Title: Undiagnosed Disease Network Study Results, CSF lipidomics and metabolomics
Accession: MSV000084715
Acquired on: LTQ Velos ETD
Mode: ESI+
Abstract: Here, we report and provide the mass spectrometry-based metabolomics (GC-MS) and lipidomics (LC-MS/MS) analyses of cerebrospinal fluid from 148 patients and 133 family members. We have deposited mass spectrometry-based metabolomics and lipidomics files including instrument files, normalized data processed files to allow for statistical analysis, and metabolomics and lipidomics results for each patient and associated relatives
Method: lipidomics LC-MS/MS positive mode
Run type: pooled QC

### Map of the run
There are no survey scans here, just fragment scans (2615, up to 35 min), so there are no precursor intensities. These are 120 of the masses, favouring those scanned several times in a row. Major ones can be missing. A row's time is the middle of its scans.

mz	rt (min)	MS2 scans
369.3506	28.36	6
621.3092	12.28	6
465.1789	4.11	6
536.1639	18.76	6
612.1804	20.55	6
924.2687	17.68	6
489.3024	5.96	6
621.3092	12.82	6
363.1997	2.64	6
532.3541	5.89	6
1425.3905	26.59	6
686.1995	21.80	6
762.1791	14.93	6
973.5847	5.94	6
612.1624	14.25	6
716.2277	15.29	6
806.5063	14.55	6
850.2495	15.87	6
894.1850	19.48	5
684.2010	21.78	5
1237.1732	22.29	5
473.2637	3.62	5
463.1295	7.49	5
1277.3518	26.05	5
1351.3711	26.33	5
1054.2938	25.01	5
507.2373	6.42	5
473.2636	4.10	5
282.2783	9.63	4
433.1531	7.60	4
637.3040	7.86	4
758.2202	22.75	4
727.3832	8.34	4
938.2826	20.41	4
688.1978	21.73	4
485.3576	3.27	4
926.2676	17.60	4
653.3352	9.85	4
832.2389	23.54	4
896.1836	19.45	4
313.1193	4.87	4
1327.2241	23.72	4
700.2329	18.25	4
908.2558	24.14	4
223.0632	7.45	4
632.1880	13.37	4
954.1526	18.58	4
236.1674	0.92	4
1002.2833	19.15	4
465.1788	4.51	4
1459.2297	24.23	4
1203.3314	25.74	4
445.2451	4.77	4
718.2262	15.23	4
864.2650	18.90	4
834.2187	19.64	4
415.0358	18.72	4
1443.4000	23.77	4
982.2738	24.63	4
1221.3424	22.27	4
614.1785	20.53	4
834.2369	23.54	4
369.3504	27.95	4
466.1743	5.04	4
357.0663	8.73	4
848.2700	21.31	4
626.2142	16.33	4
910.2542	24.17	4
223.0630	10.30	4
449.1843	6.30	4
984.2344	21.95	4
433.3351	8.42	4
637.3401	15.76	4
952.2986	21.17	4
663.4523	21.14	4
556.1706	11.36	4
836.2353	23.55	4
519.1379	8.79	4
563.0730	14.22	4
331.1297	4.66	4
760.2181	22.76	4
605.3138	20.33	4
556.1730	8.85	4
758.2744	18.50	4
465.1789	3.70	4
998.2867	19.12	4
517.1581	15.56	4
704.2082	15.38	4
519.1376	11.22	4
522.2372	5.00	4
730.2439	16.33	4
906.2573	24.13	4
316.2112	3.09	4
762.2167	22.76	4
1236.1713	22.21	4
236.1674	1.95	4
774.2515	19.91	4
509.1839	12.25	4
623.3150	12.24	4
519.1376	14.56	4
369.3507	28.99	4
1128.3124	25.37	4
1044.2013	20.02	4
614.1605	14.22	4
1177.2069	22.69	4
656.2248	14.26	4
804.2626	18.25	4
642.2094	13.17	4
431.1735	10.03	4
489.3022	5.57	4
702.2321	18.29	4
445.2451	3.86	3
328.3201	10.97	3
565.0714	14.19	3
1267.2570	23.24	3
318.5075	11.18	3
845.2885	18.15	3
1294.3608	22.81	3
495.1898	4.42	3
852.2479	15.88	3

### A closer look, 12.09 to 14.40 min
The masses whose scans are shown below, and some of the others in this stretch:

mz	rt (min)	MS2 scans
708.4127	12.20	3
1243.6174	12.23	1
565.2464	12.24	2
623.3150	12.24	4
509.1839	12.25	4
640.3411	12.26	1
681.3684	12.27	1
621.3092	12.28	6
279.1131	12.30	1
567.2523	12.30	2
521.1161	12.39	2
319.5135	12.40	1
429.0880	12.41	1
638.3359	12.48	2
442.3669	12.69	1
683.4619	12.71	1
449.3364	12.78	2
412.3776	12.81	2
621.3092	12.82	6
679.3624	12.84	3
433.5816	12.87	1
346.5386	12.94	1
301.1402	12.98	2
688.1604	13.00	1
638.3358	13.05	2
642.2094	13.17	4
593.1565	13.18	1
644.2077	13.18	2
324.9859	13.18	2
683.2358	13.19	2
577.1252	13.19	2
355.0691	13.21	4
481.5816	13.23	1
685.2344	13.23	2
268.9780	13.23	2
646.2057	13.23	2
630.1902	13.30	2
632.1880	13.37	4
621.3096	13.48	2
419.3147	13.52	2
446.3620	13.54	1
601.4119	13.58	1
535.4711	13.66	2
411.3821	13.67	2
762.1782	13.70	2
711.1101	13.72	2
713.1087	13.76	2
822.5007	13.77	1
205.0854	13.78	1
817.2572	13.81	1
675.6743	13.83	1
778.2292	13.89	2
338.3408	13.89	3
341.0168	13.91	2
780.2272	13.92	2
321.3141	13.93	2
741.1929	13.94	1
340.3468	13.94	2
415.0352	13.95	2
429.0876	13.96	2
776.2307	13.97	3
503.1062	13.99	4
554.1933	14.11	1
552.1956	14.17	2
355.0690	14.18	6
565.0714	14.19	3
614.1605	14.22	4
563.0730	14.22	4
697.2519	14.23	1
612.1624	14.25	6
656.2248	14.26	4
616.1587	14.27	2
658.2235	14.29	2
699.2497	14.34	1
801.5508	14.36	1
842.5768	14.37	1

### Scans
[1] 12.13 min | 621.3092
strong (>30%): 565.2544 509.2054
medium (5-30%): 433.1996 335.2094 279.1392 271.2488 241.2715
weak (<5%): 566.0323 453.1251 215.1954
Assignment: Composition C33H51O7P2+; not identified further. This scan alone may not settle the call. Much of the strong signal is not assigned to this ion.

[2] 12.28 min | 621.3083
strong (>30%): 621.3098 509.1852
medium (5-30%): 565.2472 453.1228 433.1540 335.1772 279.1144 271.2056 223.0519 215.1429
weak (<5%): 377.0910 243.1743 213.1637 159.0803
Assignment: Likely formula C33H50O7P2 ([M+H]+, ion C33H51O7P2+). Likely class: Benzene and substituted derivatives. This scan alone may not settle the call.
Possible structures for C33H50O7P2 [M+H]+ (probability):
- CC(C)(C)c1ccc(OP2OCC3(CO2)COP(=O)(Oc2ccc(C(C)(C)C)cc2C(C)(C)C)OC3)c(C(C)(C)C)c1, p=0.29
- CC(C)(C)c1ccc(OP2(=O)OCC3(CO2)COP(=O)(c2ccc(C(C)(C)C)cc2C(C)(C)C)OC3)c(C(C)(C)C)c1 (in silico), p=0.03
- something else, p=0.68
Peaks:
- 621.3098 C33H51O7P2+ (precursor)
- 565.2472 C29H43O7P2+ (C4H8 lost)
- 509.1852 C25H35O7P2+
- 453.1228 C21H27O7P2+
- 433.1540 C19H31O7P2+
- 377.0910 C15H23O7P2+
- 271.2056 C19H27O+
- 243.1743 C17H23O+
- 215.1429 C15H19O+
- 213.1637 C16H21+
- 159.0803 C11H11O+

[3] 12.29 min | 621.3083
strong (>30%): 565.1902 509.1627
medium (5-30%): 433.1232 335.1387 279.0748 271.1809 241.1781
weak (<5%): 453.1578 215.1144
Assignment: Composition C33H51O7P2+; not identified further. This scan alone may not settle the call. Much of the strong signal is not assigned to this ion.

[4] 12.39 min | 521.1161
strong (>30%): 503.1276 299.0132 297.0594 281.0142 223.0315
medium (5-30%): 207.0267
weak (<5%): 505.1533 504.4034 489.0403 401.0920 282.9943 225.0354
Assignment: Reads as siloxane background ion. This scan alone may not settle the call.

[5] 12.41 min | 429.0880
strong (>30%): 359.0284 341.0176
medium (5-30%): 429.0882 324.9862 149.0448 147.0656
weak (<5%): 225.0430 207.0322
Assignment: Reads as siloxane background ion.

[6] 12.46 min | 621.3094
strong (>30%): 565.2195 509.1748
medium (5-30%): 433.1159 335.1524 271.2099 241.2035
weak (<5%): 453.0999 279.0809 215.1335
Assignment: Composition C33H51O7P2+; not identified further. This scan alone may not settle the call. Much of the strong signal is not assigned to this ion.

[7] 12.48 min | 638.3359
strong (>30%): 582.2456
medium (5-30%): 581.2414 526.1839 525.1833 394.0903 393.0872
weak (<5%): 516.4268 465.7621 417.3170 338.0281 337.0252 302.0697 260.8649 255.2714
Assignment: Composition C33H54NO7P2+; not identified further. This ion alone may not settle the call. Much of the strong signal is not assigned to this ion.

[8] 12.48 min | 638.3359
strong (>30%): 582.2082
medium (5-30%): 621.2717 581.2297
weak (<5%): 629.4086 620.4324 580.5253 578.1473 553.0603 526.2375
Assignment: Ion formula probably C33H54NO7P2+. This ion alone may not settle the call. Much of the strong signal is not assigned to this ion.

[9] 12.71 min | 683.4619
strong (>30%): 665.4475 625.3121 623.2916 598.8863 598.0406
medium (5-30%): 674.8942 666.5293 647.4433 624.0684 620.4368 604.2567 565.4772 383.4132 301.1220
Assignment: Precursor loses H2O to 665.4475, 2 H2O to 647.4433. Formula: undetermined. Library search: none.

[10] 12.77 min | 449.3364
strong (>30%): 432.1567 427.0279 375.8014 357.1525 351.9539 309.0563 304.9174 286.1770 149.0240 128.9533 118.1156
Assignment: Ion formula probably C26H45N2O4+. This scan alone may not settle the call.

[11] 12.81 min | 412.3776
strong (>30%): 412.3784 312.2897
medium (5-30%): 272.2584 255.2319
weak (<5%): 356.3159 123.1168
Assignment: Ion formula probably C25H50NO3+. This scan alone may not settle the call.
Peaks:
- 412.3784 C25H50NO3+ (precursor)
- 356.3159 C21H42NO3+ (C4H8 lost)
- 312.2897 C19H38NO2+
- 272.2584 C16H34NO2+
- 255.2319 C16H31O2+

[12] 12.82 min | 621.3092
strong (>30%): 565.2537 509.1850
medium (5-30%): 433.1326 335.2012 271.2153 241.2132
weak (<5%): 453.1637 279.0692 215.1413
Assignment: Likely formula C33H50O7P2 ([M+H]+, ion C33H51O7P2+). Likely class: Benzene and substituted derivatives. This scan alone may not settle the call.
Possible structures for C33H50O7P2 [M+H]+ (probability):
- CC(C)(C)c1ccc(OP2OCC3(CO2)COP(=O)(Oc2ccc(C(C)(C)C)cc2C(C)(C)C)OC3)c(C(C)(C)C)c1, p=0.29
- CC(C)(C)c1ccc(OP2(=O)OCC3(CO2)COP(=O)(c2ccc(C(C)(C)C)cc2C(C)(C)C)OC3)c(C(C)(C)C)c1 (in silico), p=0.03
- something else, p=0.68
Peaks:
- 565.2537 C29H43O7P2+ (C4H8 lost)
- 509.1850 C25H35O7P2+
- 433.1326 C22H27O5P2+
- 215.1413 C15H19O+

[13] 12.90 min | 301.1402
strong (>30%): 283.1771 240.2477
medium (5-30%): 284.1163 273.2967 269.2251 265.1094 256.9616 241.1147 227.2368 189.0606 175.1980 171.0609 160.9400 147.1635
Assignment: Ion formula probably C16H22NaO4+. This ion alone may not settle the call.

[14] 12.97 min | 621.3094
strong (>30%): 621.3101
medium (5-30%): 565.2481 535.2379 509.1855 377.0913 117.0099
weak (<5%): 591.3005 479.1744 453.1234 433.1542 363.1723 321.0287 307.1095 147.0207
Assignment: Likely formula C33H50O7P2 ([M+H]+, ion C33H51O7P2+). Likely class: Benzene and substituted derivatives. This scan alone may not settle the call.
Possible structures for C33H50O7P2 [M+H]+ (probability):
- CC(C)(C)c1ccc(OP2OCC3(CO2)COP(=O)(Oc2ccc(C(C)(C)C)cc2C(C)(C)C)OC3)c(C(C)(C)C)c1, p=0.29
- CC(C)(C)c1ccc(OP2(=O)OCC3(CO2)COP(=O)(c2ccc(C(C)(C)C)cc2C(C)(C)C)OC3)c(C(C)(C)C)c1 (in silico), p=0.03
- something else, p=0.68
Peaks:
- 621.3101 C33H51O7P2+ (precursor)
- 591.3005 C32H49O6P2+ (CH2O lost)
- 565.2481 C29H43O7P2+ (C4H8 lost)
- 535.2379 C28H41O6P2+ (C5H10O lost)
- 509.1855 C25H35O7P2+
- 479.1744 C24H33O6P2+
- 453.1234 C21H27O7P2+
- 433.1542 C19H31O7P2+
- 377.0913 C15H23O7P2+
- 147.0207 C5H8O3P+

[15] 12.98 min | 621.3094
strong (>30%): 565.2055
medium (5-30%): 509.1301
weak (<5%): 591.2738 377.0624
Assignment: Composition C33H51O7P2+; not identified further. This scan alone may not settle the call. Much of the strong signal is not assigned to this ion.

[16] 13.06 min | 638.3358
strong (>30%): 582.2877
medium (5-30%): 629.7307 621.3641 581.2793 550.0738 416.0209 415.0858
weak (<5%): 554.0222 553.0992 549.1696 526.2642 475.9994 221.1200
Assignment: Tentative formulas, best first: C29H52NO14+ 0.08. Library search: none.

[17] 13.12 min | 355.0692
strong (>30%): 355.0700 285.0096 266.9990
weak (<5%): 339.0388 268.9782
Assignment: Reads as siloxane background ion.

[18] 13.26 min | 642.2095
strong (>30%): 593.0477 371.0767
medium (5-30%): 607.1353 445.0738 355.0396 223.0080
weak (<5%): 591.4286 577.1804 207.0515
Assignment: Reads as siloxane background ion. This scan alone may not settle the call.

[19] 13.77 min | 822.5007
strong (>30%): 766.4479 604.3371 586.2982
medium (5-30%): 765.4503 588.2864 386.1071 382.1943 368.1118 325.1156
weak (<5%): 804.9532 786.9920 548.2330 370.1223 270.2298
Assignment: Likely formula C48H69N3O7 ([M+Na]+, ion C48H69N3NaO7+). This scan alone may not settle the call.
Possible structures for C48H69N3O7 [M+Na]+ (probability):
- CC(C)(C)c1cc(Cn2c(=O)n(Cc3cc(C(C)(C)C)c(O)c(C(C)(C)C)c3)c(=O)n(Cc3cc(C(C)(C)C)c(O)c(C(C)(C)CO)c3)c2=O)cc(C(C)(C)C)c1O (in silico), p=0.05
- CC(C)(C)c1cc(Cn2c(=O)n(Cc3cc(C(C)(C)C)c(O)c(C(C)(C)C)c3)c(=O)n(C(O)c3cc(C(C)(C)C)c(O)c(C(C)(C)C)c3)c2=O)cc(C(C)(C)C)c1O (in silico), p=0.03
- CC(C)(C)c1cc(Cn2c(=O)n(Cc3cc(C(C)(C)C)c(O)c(C(C)(C)C)c3)c(=O)n(Cc3cc(C(C)(C)C)c(O)c(C(C)(C)C)c3O)c2=O)cc(C(C)(C)C)c1O (in silico), p=0.03
- something else, p=0.89
Peaks:
- 766.4479 C44H61N3NaO7+ (C4H8 lost)
- 765.4503 C45H62N2NaO7+ (C3H7N lost)

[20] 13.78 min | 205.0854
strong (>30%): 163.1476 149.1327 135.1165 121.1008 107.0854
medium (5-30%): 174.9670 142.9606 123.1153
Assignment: Composition C12H13O3+; not identified further. This scan alone may not settle the call.

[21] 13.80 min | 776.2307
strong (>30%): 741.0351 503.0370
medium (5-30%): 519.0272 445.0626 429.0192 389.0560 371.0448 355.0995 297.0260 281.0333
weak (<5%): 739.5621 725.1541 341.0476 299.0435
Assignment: Reads as siloxane background ion. This scan alone may not settle the call.

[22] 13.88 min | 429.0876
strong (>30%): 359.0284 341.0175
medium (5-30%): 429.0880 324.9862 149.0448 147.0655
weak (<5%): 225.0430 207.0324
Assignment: Reads as siloxane background ion.

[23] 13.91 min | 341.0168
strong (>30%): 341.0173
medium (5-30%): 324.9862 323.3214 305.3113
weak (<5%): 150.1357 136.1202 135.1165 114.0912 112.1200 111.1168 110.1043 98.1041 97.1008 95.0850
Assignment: By mass alone: 111.1168 C8H15+, 97.1008 C7H13+. Formula: undetermined. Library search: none.

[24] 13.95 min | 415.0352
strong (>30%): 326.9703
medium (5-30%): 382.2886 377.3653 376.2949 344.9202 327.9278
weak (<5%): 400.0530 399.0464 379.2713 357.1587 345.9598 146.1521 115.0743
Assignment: Reads as inorganic or metal-containing ion. This scan alone may not settle the call.

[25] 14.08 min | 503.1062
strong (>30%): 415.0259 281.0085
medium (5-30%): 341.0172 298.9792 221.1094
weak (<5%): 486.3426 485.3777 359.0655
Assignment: Reads as siloxane background ion. This scan alone may not settle the call.

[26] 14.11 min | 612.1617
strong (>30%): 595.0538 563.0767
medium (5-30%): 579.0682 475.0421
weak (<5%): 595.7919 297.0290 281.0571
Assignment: Reads as siloxane background ion. This scan alone may not settle the call.

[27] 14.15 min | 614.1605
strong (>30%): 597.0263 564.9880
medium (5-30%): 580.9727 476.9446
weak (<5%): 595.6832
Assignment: Reads as siloxane background ion. This scan alone may not settle the call.

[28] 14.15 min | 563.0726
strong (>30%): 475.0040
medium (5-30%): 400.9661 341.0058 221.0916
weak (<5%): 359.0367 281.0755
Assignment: Reads as siloxane background ion. This scan alone may not settle the call.

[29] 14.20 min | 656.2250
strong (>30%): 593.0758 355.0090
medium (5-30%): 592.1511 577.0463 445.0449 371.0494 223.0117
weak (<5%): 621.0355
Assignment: Reads as siloxane background ion. This scan alone may not settle the call.

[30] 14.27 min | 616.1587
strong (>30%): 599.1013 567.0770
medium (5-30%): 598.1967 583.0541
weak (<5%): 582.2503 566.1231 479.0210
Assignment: Reads as siloxane background ion. This scan alone may not settle the call.

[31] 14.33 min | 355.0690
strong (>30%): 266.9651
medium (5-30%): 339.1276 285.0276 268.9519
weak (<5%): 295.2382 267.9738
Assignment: Reads as siloxane background ion. This scan alone may not settle the call.

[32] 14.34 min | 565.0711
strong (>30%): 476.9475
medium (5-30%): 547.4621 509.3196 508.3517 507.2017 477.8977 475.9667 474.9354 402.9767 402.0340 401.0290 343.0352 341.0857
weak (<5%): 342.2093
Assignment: Reads as siloxane background ion. This scan alone may not settle the call.

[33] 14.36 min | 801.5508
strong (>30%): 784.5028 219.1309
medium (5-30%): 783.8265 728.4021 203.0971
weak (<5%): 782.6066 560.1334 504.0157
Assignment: Ion formula probably C48H73N4O6+. This scan alone may not settle the call. Much of the strong signal is not assigned to this ion.

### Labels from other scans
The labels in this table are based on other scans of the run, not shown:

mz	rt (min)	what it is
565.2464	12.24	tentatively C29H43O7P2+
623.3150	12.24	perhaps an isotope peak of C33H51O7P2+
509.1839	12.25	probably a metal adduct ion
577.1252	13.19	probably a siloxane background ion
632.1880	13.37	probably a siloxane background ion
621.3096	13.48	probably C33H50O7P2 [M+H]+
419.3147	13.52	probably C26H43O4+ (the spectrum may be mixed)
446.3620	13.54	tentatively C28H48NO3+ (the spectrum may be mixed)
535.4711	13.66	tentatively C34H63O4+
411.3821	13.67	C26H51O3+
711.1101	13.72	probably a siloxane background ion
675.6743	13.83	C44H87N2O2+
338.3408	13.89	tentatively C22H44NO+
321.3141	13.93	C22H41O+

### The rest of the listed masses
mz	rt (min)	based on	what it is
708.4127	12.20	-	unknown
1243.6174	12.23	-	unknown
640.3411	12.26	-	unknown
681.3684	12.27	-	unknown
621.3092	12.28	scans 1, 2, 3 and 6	probably C33H50O7P2 [M+H]+
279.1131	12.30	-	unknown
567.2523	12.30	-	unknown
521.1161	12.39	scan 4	probably a siloxane background ion
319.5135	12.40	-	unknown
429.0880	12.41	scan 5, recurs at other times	probably a siloxane background ion (perhaps background, or a peak's tail)
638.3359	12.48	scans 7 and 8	probably C33H54NO7P2+ (the spectrum may be mixed)
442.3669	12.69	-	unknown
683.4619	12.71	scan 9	unknown
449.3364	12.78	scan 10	tentatively C26H45N2O4+
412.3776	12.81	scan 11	tentatively C25H50NO3+
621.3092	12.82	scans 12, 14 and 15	probably C33H50O7P2 [M+H]+
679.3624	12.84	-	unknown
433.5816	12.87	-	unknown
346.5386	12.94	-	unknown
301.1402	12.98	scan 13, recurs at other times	tentatively C16H22NaO4+ (perhaps background, or a peak's tail)
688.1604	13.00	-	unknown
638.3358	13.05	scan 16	unknown
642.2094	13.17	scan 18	probably a siloxane background ion
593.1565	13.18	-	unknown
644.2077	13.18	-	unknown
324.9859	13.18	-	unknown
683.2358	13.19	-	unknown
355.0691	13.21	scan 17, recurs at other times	probably a siloxane background ion (perhaps background, or a peak's tail)
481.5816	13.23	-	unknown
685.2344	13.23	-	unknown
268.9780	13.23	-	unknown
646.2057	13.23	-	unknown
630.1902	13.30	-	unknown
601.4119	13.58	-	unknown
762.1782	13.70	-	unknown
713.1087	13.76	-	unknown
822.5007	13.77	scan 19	probably C48H69N3O7 [M+Na]+
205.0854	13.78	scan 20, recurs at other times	probably C12H13O3+ (perhaps background, or a peak's tail)
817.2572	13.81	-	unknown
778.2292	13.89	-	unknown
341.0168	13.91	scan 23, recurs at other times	unknown (perhaps background, or a peak's tail)
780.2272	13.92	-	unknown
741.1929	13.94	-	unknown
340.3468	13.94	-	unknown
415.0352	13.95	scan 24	probably an inorganic or metal-containing ion
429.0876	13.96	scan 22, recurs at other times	probably a siloxane background ion (perhaps background, or a peak's tail)
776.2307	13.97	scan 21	probably a siloxane background ion
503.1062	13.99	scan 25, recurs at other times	probably a siloxane background ion (perhaps background, or a peak's tail)
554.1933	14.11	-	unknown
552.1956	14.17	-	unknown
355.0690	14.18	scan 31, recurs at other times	probably a siloxane background ion (perhaps background, or a peak's tail)
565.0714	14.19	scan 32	probably a siloxane background ion
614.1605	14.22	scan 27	probably a siloxane background ion
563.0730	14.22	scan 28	probably a siloxane background ion
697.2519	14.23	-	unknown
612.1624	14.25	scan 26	probably a siloxane background ion
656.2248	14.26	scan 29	probably a siloxane background ion
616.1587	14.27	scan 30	probably a siloxane background ion
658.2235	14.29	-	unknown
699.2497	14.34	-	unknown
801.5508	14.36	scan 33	tentatively C48H73N4O6+ (the spectrum may be mixed)
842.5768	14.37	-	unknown